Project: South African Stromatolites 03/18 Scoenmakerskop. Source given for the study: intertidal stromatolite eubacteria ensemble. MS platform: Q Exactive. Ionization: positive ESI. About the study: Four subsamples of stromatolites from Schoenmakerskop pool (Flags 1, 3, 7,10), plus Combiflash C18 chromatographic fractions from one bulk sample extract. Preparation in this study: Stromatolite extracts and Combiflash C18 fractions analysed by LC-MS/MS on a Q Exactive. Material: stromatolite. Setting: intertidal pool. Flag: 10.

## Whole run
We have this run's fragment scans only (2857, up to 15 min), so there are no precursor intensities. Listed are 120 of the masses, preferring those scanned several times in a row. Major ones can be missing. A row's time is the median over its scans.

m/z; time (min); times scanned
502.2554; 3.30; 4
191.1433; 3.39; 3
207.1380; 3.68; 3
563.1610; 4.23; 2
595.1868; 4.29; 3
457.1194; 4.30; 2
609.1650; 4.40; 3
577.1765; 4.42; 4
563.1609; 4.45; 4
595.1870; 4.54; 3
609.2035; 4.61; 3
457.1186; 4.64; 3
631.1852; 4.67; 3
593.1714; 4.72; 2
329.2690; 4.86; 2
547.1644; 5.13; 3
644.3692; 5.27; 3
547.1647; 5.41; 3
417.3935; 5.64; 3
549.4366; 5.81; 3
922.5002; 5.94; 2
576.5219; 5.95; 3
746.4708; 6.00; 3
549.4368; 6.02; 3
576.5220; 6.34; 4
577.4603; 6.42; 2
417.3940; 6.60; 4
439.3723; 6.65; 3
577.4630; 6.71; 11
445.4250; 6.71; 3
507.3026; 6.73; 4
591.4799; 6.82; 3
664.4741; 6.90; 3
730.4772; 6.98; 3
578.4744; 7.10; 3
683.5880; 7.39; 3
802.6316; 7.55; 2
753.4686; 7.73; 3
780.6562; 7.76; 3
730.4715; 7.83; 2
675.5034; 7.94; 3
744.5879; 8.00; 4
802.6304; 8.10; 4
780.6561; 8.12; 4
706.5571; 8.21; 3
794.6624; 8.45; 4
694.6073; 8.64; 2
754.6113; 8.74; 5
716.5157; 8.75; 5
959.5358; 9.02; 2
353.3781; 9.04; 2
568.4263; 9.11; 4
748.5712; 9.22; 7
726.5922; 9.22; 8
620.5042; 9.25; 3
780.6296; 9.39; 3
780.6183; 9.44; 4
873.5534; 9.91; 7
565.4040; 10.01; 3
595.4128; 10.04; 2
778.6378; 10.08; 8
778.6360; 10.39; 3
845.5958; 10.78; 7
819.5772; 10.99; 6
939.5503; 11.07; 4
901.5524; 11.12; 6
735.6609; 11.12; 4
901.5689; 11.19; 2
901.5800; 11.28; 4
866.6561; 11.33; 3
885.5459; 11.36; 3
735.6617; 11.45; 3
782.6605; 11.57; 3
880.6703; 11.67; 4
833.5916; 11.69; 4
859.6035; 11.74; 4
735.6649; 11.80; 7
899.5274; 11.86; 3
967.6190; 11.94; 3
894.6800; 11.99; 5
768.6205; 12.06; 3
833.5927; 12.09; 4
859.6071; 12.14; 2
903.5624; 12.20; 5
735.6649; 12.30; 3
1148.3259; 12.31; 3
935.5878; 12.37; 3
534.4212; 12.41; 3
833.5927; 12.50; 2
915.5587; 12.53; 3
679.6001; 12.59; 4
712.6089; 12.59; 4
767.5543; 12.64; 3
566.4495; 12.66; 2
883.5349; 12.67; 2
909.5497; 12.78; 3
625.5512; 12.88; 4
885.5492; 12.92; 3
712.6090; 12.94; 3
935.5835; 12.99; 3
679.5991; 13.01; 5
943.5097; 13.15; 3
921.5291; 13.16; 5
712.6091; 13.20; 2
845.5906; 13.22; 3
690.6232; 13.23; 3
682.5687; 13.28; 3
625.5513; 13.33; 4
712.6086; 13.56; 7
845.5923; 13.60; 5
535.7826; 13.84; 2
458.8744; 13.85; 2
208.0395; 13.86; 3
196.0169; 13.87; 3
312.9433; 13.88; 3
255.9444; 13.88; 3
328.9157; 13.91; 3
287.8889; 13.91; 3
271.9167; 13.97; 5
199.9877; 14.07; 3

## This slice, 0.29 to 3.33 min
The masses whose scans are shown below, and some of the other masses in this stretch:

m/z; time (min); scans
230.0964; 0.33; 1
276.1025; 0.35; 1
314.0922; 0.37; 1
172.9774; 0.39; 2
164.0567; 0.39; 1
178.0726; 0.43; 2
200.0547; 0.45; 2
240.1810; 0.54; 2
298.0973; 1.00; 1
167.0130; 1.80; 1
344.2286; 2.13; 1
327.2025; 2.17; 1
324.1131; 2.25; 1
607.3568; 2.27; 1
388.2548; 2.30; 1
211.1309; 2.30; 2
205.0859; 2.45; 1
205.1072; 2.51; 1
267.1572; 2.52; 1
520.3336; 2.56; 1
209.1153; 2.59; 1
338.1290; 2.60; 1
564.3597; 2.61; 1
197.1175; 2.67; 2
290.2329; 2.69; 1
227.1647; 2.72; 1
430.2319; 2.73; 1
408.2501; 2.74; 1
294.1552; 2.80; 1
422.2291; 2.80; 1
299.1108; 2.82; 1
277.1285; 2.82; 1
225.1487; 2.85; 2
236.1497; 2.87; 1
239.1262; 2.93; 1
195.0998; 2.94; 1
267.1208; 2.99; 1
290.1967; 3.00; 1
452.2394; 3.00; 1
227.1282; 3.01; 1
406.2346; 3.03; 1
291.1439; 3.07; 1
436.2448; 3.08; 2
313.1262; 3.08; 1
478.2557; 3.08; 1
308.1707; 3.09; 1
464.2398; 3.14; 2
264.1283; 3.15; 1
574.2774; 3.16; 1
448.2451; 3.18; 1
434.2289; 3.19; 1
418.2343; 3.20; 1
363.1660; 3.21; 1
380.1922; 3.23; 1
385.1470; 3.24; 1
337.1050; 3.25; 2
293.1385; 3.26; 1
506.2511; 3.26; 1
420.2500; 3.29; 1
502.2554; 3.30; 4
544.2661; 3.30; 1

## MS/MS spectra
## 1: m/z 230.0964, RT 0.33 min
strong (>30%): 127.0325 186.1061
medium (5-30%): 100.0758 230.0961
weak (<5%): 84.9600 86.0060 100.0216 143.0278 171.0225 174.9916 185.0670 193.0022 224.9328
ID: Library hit: Ergothioneine; C9H15N3O2S; [M+H]+; C[N+](C)(C)C(Cc1c[nH]c(=S)[nH]1)C(=O)[O-].
Peak assignments: 86.0060 C3H4NS+; 100.0216 C4H6NS+; 127.0325 C5H7N2S+; 143.0278 C5H7N2OS+ loss of C4H9NO; 171.0225 C6H7N2O2S+ loss of C3H9N; 186.1061 C8H16N3S+ loss of CO2; 230.0961 C9H16N3O2S+ (precursor)

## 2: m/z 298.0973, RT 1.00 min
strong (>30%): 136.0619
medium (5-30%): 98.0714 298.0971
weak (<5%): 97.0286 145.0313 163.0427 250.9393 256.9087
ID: C11H15N5O3S, seen as [M+H]+; assigned to 5'-methylthioadenosine, CSCC1OC(n2cnc3c(N)ncnc32)C(O)C1O. Estimated probability 0.94.
Peak assignments: 98.0714 C4H8N3+; 136.0619 C5H6N5+ protonated adenine; 298.0971 C11H16N5O3S+ (precursor)
Candidates for C11H15N5O3S [M+H]+, with the chance of each: 5'-methylthioadenosine, CSCC1OC(n2cnc3c(N)ncnc32)C(O)C1O (0.94); something else (0.06)

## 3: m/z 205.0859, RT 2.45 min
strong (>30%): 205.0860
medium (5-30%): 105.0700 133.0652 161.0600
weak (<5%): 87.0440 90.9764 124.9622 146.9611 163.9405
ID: The ion is C12H13O3+. Estimated probability 1.00.
Peak assignments: 87.0440 C4H7O2+; 105.0700 C8H9+; 133.0652 C9H9O+ loss of C3H4O2; 161.0600 C10H9O2+ loss of C2H4O; 205.0860 C12H13O3+ (precursor)

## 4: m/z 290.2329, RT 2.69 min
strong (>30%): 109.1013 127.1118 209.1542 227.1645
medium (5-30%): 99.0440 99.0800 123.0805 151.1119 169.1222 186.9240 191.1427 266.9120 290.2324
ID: Tentative composition C15H32NO4+. Estimated probability 0.85.
Peak assignments: 99.0440 C5H7O2+; 99.0800 C6H11O+; 109.1013 C8H13+; 123.0805 C8H11O+; 127.1118 C8H15O+; 151.1119 C10H15O+; 191.1427 C13H19O+; 209.1542 C13H21O2+; 227.1645 C13H23O3+; 290.2324 C15H32NO4+ (precursor)

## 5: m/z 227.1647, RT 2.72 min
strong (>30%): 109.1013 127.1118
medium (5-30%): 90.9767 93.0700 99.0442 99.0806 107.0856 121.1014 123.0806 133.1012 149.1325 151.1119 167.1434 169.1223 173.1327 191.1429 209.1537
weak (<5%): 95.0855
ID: The ion is C13H23O3+. Estimated probability 1.00.
Peak assignments: 93.0700 C7H9+; 95.0855 C7H11+; 99.0442 C5H7O2+; 99.0806 C6H11O+; 107.0856 C8H11+; 109.1013 C8H13+; 121.1014 C9H13+; 123.0806 C8H11O+; 127.1118 C8H15O+; 133.1012 C10H13+; 149.1325 C11H17+ loss of C2H6O3; 151.1119 C10H15O+ loss of C3H8O2; 167.1434 C11H19O+ loss of C2H4O2; 169.1223 C10H17O2+ loss of C3H6O; 173.1327 C13H17+ loss of 3 H2O; 191.1429 C13H19O+ loss of 2 H2O; 209.1537 C13H21O2+ loss of H2O

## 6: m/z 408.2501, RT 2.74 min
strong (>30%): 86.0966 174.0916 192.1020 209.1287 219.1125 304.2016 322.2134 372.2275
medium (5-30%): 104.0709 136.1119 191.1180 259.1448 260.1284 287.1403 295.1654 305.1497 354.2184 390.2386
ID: Tentative composition C21H34N3O5+. Estimated probability 0.70.
Peak assignments: 86.0966 C5H12N+; 104.0709 C4H10NO2+; 136.1119 C9H14N+; 174.0916 C11H12NO+; 191.1180 C11H15N2O+; 192.1020 C11H14NO2+; 209.1287 C11H17N2O2+; 219.1125 C12H15N2O2+; 259.1448 C15H19N2O2+; 260.1284 C15H18NO3+; 295.1654 C15H23N2O4+; 304.2016 C17H26N3O2+; 305.1497 C16H21N2O4+; 322.2134 C17H28N3O3+ loss of C4H6O2; 354.2184 C21H28N3O2+ loss of 3 H2O; 372.2275 C21H30N3O3+ loss of 2 H2O; 390.2386 C21H32N3O4+ loss of H2O

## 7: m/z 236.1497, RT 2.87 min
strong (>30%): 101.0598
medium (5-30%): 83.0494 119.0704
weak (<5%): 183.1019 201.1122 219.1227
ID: The ion is C10H22NO5+. Estimated probability 1.00.
Peak assignments: 83.0494 C5H7O+; 101.0598 C5H9O2+; 119.0704 C5H11O3+

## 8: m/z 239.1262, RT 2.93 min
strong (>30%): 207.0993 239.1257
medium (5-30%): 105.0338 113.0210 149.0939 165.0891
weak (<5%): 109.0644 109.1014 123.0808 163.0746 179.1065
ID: Tentative composition C11H20NaO4+. Estimated probability 0.51.
Peak assignments: 105.0338 C7H5O+; 109.0644 C7H9O+; 109.1014 C8H13+; 113.0210 C3H6NaO3+; 123.0808 C8H11O+; 149.0939 C8H14NaO+ loss of C3H6O3; 165.0891 C8H14NaO2+ loss of C3H6O2; 179.1065 C11H15O2+; 207.0993 C10H16NaO3+ loss of CH4O; 239.1257 C11H20NaO4+ (precursor)

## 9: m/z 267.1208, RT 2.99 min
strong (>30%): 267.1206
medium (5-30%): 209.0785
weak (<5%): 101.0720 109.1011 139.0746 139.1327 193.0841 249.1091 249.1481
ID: Ion C12H20NaO5+, likely [M+Na]+ of C12H20O5; structure open. Estimated probability 0.97.
Peak assignments: 109.1011 C8H13+; 139.0746 C8H11O2+; 193.0841 C9H14NaO3+ loss of C3H6O2; 209.0785 C9H14NaO4+ loss of C3H6O; 249.1091 C12H18NaO4+ loss of H2O; 267.1206 C12H20NaO5+ (precursor)

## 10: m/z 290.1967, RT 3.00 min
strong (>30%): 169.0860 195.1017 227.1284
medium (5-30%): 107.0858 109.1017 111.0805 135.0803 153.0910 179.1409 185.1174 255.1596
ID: Ion C14H28NO5+, likely [M+NH4]+ of C14H24O5; structure open. Estimated probability 0.99.
Peak assignments: 107.0858 C8H11+; 109.1017 C8H13+; 111.0805 C7H11O+; 135.0803 C9H11O+; 153.0910 C9H13O2+; 185.1174 C10H17O3+; 195.1017 C11H15O3+; 227.1284 C12H19O4+; 255.1596 C14H23O4+ loss of H2O + NH3

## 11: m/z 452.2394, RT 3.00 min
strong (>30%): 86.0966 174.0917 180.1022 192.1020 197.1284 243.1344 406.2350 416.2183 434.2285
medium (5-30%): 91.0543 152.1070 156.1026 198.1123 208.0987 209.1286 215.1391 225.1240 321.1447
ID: Ion C22H34N3O7+, likely [M+H]+ of C22H33N3O7; structure open. Estimated probability 0.97.
Peak assignments: 86.0966 C5H12N+; 91.0543 C7H7+; 152.1070 C9H14NO+; 156.1026 C8H14NO2+; 174.0917 C11H12NO+; 180.1022 C10H14NO2+; 192.1020 C11H14NO2+; 197.1284 C10H17N2O2+; 198.1123 C10H16NO3+; 208.0987 C14H12N2+•; 209.1286 C11H17N2O2+; 215.1391 C10H19N2O3+; 225.1240 C11H17N2O3+; 243.1344 C11H19N2O4+; 321.1447 C16H21N2O5+; 406.2350 C21H32N3O5+ loss of CH2O2; 416.2183 C22H30N3O5+ loss of 2 H2O; 434.2285 C22H32N3O6+ loss of H2O

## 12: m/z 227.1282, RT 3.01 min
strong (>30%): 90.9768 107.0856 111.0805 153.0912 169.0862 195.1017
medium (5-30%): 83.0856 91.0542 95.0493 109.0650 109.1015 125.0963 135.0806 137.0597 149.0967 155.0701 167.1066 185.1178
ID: The ion is C12H19O4+. Estimated probability 1.00.
Peak assignments: 83.0856 C6H11+; 91.0542 C7H7+; 95.0493 C6H7O+; 107.0856 C8H11+; 109.0650 C7H9O+; 109.1015 C8H13+; 111.0805 C7H11O+; 125.0963 C8H13O+; 135.0806 C9H11O+ loss of C3H8O3; 137.0597 C8H9O2+ loss of C4H10O2; 149.0967 C10H13O+ loss of C2H6O3; 153.0912 C9H13O2+ loss of C3H6O2; 155.0701 C8H11O3+ loss of C4H8O; 167.1066 C10H15O2+ loss of C2H4O2; 169.0862 C9H13O3+ loss of C3H6O; 185.1178 C10H17O3+ loss of C2H2O; 195.1017 C11H15O3+ loss of CH4O

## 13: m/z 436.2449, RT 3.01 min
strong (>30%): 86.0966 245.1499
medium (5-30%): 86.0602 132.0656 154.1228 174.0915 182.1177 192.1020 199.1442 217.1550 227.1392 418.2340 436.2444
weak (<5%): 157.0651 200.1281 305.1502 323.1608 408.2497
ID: Ion C22H34N3O6+, likely [M+H]+ of C22H33N3O6; structure open. Estimated probability 0.96.
Peak assignments: 86.0602 C4H8NO+; 86.0966 C5H12N+; 132.0656 C5H10NO3+; 154.1228 C9H16NO+; 174.0915 C11H12NO+; 182.1177 C10H16NO2+; 192.1020 C11H14NO2+; 199.1442 C10H19N2O2+; 200.1281 C10H18NO3+; 217.1550 C10H21N2O3+; 227.1392 C11H19N2O3+; 245.1499 C11H21N2O4+; 305.1502 C16H21N2O4+; 408.2497 C21H34N3O5+ loss of CO; 418.2340 C22H32N3O5+ loss of H2O; 436.2444 C22H34N3O6+ (precursor)

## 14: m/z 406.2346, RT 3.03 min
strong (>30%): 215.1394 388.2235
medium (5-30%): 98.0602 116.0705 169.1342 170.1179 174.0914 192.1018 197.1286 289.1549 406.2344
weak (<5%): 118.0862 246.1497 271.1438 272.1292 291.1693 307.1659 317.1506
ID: The ion is C21H32N3O5+. Estimated probability 0.99.
Peak assignments: 98.0602 C5H8NO+; 116.0705 C5H10NO2+; 169.1342 C9H17N2O+; 170.1179 C9H16NO2+; 174.0914 C11H12NO+; 192.1018 C11H14NO2+; 197.1286 C10H17N2O2+; 215.1394 C10H19N2O3+; 272.1292 C16H18NO3+; 289.1549 C16H21N2O3+; 317.1506 C17H21N2O4+ loss of C4H11NO; 388.2235 C21H30N3O4+ loss of H2O; 406.2344 C21H32N3O5+ (precursor)

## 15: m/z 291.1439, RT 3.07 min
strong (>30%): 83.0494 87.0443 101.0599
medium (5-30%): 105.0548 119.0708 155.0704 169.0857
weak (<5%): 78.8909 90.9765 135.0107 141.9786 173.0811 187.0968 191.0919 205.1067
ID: Ion C13H23O7+, likely [M+H]+ of C13H22O7; structure open. Estimated probability 0.99.
Peak assignments: 83.0494 C5H7O+; 87.0443 C4H7O2+; 101.0599 C5H9O2+; 105.0548 C4H9O3+; 119.0708 C5H11O3+; 155.0704 C8H11O3+; 169.0857 C9H13O3+; 173.0811 C8H13O4+

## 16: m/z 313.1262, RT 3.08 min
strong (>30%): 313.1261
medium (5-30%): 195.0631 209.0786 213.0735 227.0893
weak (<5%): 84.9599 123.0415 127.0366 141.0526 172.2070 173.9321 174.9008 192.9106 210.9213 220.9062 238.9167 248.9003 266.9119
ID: Comes out with scan 15, and together they fit one molecule, C13H22O7, as [M+H]+ there and [M+Na]+ here. So this ion is probably C13H22NaO7+.
Peak assignments: 123.0415 C5H8NaO2+; 127.0366 C4H8NaO3+; 141.0526 C5H10NaO3+; 195.0631 C8H12NaO4+; 209.0786 C9H14NaO4+; 213.0735 C8H14NaO5+; 227.0893 C9H16NaO5+ loss of C4H6O2; 313.1261 C13H22NaO7+ (precursor)
Candidates for C13H22O7 [M+Na]+, with the chance of each: COC(=O)CC(C)OC(=O)CC(C)OC(=O)CC(C)O (0.12); 4-[3-(5-hydroxypentanoyloxy)butanoyloxy]butanoic acid, CC(CC(=O)OCCCC(=O)O)OC(=O)CCCCO (0.04); 3-[3-(4-hydroxybutanoyloxy)pentanoyloxy]butanoic acid, CCC(CC(=O)OC(C)CC(=O)O)OC(=O)CCCO (0.03); something else (0.81)

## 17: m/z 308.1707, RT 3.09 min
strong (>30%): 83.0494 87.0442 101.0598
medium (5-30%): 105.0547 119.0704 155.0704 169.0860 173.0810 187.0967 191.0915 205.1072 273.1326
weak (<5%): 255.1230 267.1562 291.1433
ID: Comes out with scan 15, and the two masses fit one molecule, C13H22O7, as [M+H]+ there and [M+NH4]+ here. That would make the ion C13H26NO7+.
Peak assignments: 83.0494 C5H7O+; 87.0442 C4H7O2+; 101.0598 C5H9O2+; 105.0547 C4H9O3+; 119.0704 C5H11O3+; 155.0704 C8H11O3+; 169.0860 C9H13O3+; 173.0810 C8H13O4+; 187.0967 C9H15O4+; 191.0915 C8H15O5+; 205.1072 C9H17O5+; 273.1326 C13H21O6+ loss of H2O + NH3
Candidates for C13H22O7 [M+NH4]+, with the chance of each: COC(=O)CC(C)OC(=O)CC(C)OC(=O)CC(C)O (0.06); 3-[3-(4-hydroxybutanoyloxy)pentanoyloxy]butanoic acid, CCC(CC(=O)OC(C)CC(=O)O)OC(=O)CCCO (0.04); something else (0.90)

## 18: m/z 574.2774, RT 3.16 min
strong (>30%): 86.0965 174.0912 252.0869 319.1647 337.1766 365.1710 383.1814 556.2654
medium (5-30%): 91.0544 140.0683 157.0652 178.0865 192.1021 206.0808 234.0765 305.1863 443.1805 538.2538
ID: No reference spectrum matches. Tentative formulas, best first: C29H40N3O9+, score 0.26. Precursor loses H2O to 556.2654. By mass alone: 91.0544 C7H7+, 86.0965 C5H12N+.

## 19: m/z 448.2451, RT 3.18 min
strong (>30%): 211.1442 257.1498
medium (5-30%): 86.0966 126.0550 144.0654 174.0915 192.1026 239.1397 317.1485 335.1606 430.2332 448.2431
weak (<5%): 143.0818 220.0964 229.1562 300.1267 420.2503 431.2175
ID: Tentative composition C23H34N3O6+. Estimated probability 0.88.
Peak assignments: 86.0966 C5H12N+; 126.0550 C6H8NO2+; 144.0654 C6H10NO3+; 174.0915 C11H12NO+; 192.1026 C11H14NO2+; 211.1442 C11H19N2O2+; 239.1397 C12H19N2O3+; 257.1498 C12H21N2O4+; 317.1485 C17H21N2O4+; 335.1606 C17H23N2O5+; 420.2503 C22H34N3O5+ loss of CO; 430.2332 C23H32N3O5+ loss of H2O; 448.2431 C23H34N3O6+ (precursor)

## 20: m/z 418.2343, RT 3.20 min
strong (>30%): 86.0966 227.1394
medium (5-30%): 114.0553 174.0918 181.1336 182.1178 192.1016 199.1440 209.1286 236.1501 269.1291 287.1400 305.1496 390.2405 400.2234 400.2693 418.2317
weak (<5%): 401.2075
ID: The ion is C22H32N3O5+. Estimated probability 0.98.
Peak assignments: 86.0966 C5H12N+; 114.0553 C5H8NO2+; 174.0918 C11H12NO+; 181.1336 C10H17N2O+; 182.1178 C10H16NO2+; 192.1016 C11H14NO2+; 199.1440 C10H19N2O2+; 209.1286 C11H17N2O2+; 227.1394 C11H19N2O3+; 236.1501 C10H22NO5+; 269.1291 C16H17N2O2+; 287.1400 C16H19N2O3+; 305.1496 C16H21N2O4+; 390.2405 C21H32N3O4+ loss of CO; 400.2234 C22H30N3O4+ loss of H2O; 401.2075 C22H29N2O5+ loss of NH3; 418.2317 C22H32N3O5+ (precursor)

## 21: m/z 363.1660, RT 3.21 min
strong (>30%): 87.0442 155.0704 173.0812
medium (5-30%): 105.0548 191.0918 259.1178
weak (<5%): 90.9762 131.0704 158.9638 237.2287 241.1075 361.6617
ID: [M+H]+ of C16H26O9; a weak lead is CC(O)CC(=O)OC(C)CC(=O)OC(C)CC(=O)OC(C)CC(=O)O or something close to it. Estimated probability 0.53. Class: Carboxylic acids and derivatives.
Peak assignments: 87.0442 C4H7O2+; 105.0548 C4H9O3+; 155.0704 C8H11O3+; 173.0812 C8H13O4+; 191.0918 C8H15O5+; 259.1178 C12H19O6+
Candidates for C16H26O9 [M+H]+, with the chance of each: CC(O)CC(=O)OC(C)CC(=O)OC(C)CC(=O)OC(C)CC(=O)O (0.38); something else (0.62)

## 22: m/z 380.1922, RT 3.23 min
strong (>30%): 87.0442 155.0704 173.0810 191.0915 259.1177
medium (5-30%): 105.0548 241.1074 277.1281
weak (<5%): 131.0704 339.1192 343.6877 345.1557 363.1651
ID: Comes out with scan 21, and the two masses fit one molecule, C16H26O9, as [M+H]+ there and [M+NH4]+ here. That would make the ion C16H30NO9+.
Peak assignments: 87.0442 C4H7O2+; 105.0548 C4H9O3+; 155.0704 C8H11O3+; 173.0810 C8H13O4+; 191.0915 C8H15O5+; 259.1177 C12H19O6+; 277.1281 C12H21O7+
Candidates for C16H26O9 [M+NH4]+, with the chance of each: CC(O)CC(=O)OC(C)CC(=O)OC(C)CC(=O)OC(C)CC(=O)O (0.52); something else (0.48)

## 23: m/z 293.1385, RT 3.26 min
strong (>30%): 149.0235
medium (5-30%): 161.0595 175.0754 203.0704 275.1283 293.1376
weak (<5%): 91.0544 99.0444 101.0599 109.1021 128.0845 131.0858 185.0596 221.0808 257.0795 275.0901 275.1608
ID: The ion is C16H21O5+. Estimated probability 0.98.
Peak assignments: 149.0235 C8H5O3+; 161.0595 C10H9O2+; 175.0754 C11H11O2+; 203.0704 C12H11O3+ loss of C4H10O2; 275.1283 C16H19O4+ loss of H2O; 293.1376 C16H21O5+ (precursor)

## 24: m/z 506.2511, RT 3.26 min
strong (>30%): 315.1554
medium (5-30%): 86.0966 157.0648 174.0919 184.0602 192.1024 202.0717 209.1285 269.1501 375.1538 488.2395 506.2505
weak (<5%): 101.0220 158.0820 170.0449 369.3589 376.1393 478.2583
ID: Ion C25H36N3O8+, likely [M+H]+ of C25H35N3O8; structure open. Estimated probability 0.84.
Peak assignments: 86.0966 C5H12N+; 157.0648 C11H9O+; 170.0449 C7H8NO4+; 174.0919 C11H12NO+; 184.0602 C8H10NO4+; 192.1024 C11H14NO2+; 202.0717 C8H12NO5+; 209.1285 C11H17N2O2+; 269.1501 C13H21N2O4+; 315.1554 C14H23N2O6+; 375.1538 C19H23N2O6+; 488.2395 C25H34N3O7+ loss of H2O; 506.2505 C25H36N3O8+ (precursor)

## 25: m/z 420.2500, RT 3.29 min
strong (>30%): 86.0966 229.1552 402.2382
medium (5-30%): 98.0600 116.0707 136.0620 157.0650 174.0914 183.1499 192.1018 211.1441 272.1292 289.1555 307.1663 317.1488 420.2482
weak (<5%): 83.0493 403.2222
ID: Ion C22H34N3O5+, likely [M+H]+ of C22H33N3O5; structure open. Estimated probability 0.85.
Peak assignments: 83.0493 C5H7O+; 86.0966 C5H12N+; 98.0600 C5H8NO+; 116.0707 C5H10NO2+; 157.0650 C11H9O+; 174.0914 C11H12NO+; 183.1499 C10H19N2O+; 192.1018 C11H14NO2+; 211.1441 C11H19N2O2+; 229.1552 C11H21N2O3+; 272.1292 C16H18NO3+; 289.1555 C16H21N2O3+; 307.1663 C16H23N2O4+; 317.1488 C17H21N2O4+; 402.2382 C22H32N3O4+ loss of H2O; 403.2222 C22H31N2O5+ loss of NH3; 420.2482 C22H34N3O5+ (precursor)

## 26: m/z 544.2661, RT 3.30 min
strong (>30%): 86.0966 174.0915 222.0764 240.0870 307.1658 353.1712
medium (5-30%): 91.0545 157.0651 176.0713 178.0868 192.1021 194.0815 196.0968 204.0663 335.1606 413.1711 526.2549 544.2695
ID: Ion C28H38N3O8+, likely [M+H]+ of C28H37N3O8; structure open. Estimated probability 0.95.
Peak assignments: 86.0966 C5H12N+; 91.0545 C7H7+; 157.0651 C11H9O+; 174.0915 C11H12NO+; 176.0713 C10H10NO2+; 178.0868 C10H12NO2+; 192.1021 C11H14NO2+; 194.0815 C10H12NO3+; 196.0968 C10H14NO3+; 204.0663 C11H10NO3+; 222.0764 C11H12NO4+; 240.0870 C11H14NO5+; 307.1658 C16H23N2O4+; 335.1606 C17H23N2O5+; 353.1712 C17H25N2O6+; 413.1711 C22H25N2O6+; 526.2549 C28H36N3O7+ loss of H2O; 544.2695 C28H38N3O8+ (precursor)

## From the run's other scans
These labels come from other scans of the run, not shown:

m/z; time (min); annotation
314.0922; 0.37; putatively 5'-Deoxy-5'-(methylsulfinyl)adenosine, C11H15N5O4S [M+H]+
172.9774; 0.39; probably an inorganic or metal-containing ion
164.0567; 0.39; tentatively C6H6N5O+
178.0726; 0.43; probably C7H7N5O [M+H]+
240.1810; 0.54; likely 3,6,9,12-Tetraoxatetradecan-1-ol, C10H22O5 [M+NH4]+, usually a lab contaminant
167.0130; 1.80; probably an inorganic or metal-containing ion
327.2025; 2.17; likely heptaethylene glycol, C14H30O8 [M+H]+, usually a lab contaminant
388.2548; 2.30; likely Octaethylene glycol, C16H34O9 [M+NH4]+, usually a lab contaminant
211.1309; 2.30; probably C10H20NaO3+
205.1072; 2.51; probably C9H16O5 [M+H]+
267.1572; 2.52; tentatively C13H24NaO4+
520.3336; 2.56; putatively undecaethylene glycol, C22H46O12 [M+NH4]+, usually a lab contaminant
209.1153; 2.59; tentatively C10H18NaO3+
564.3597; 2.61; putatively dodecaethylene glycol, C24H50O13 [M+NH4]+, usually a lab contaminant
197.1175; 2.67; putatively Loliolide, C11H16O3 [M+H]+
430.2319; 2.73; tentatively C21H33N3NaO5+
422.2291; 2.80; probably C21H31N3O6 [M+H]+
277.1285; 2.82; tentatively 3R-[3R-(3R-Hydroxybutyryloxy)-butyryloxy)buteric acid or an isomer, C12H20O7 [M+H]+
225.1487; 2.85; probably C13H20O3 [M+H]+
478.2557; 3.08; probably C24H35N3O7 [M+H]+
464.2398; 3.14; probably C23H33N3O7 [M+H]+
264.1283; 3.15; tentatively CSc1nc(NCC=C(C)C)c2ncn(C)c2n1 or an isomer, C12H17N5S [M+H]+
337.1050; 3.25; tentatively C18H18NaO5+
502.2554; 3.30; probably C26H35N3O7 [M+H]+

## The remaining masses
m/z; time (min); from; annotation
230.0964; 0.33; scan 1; putatively Ergothioneine, C9H15N3O2S [M+H]+
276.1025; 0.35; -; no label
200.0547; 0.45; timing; probably [M+Na]+ of the molecule that gives 178.0726 (C7H7N5O)
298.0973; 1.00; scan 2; 5'-methylthioadenosine, C11H15N5O3S [M+H]+
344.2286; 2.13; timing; probably [M+NH4]+ of the molecule that gives 327.2025 (likely heptaethylene glycol), usually a lab contaminant
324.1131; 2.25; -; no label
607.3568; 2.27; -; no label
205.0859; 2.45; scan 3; C12H13O3+
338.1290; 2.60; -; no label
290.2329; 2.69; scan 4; tentatively C15H32NO4+
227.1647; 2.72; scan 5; C13H23O3+
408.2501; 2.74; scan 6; tentatively C21H34N3O5+
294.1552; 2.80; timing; probably [M+NH4]+ of the molecule that gives 277.1285 (C12H20O7)
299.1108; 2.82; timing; probably [M+Na]+ of the molecule that gives 277.1285 (C12H20O7)
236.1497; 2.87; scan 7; C10H22NO5+
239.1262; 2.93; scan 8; tentatively C11H20NaO4+
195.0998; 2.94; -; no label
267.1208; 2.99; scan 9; probably C12H20O5 [M+Na]+
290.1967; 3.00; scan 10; probably C14H24O5 [M+NH4]+
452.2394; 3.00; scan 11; probably C22H33N3O7 [M+H]+
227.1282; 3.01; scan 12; C12H19O4+
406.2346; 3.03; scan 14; C21H32N3O5+
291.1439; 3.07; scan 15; probably C13H22O7 [M+H]+
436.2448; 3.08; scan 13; probably C22H33N3O6 [M+H]+
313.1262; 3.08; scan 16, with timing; probably [M+Na]+ of the molecule that gives 291.1439 (C13H22O7)
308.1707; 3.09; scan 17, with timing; probably [M+NH4]+ of the molecule that gives 291.1439 (C13H22O7)
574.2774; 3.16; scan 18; no label
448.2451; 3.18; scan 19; tentatively C23H34N3O6+
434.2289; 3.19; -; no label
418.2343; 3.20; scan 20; C22H32N3O5+
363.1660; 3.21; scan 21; tentatively CC(O)CC(=O)OC(C)CC(=O)OC(C)CC(=O)OC(C)CC(=O)O or an isomer, C16H26O9 [M+H]+
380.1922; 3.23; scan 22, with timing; probably [M+NH4]+ of the molecule that gives 363.1660 (C16H26O9)
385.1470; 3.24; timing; probably [M+Na]+ of the molecule that gives 363.1660 (C16H26O9)
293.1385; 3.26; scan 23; C16H21O5+
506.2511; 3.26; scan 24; probably C25H35N3O8 [M+H]+
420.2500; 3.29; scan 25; probably C22H33N3O5 [M+H]+
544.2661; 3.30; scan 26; probably C28H37N3O8 [M+H]+

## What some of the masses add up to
- At 0.43 min, 2 masses probably come from one molecule, C7H7N5O: 178.0726 [M+H]+ and 200.0547 [M+Na]+.
- At 2.17 min, 2 masses probably come from one molecule, likely heptaethylene glycol (C14H30O8), usually a lab contaminant: 327.2025 [M+H]+ and 344.2286 [M+NH4]+.
- At 2.82 min, 3 masses probably come from one molecule, tentatively 3R-[3R-(3R-Hydroxybutyryloxy)-butyryloxy)buteric acid or an isomer (C12H20O7): 277.1285 [M+H]+, 299.1108 [M+Na]+ and 294.1552 [M+NH4]+.
- At 3.07 min, 3 masses probably come from one molecule, C13H22O7: 291.1439 [M+H]+, 313.1262 [M+Na]+ and 308.1707 [M+NH4]+.
- At 3.21 min, 3 masses probably come from one molecule, tentatively CC(O)CC(=O)OC(C)CC(=O)OC(C)CC(=O)OC(C)CC(=O)O or an isomer (C16H26O9): 363.1660 [M+H]+, 385.1470 [M+Na]+ and 380.1922 [M+NH4]+.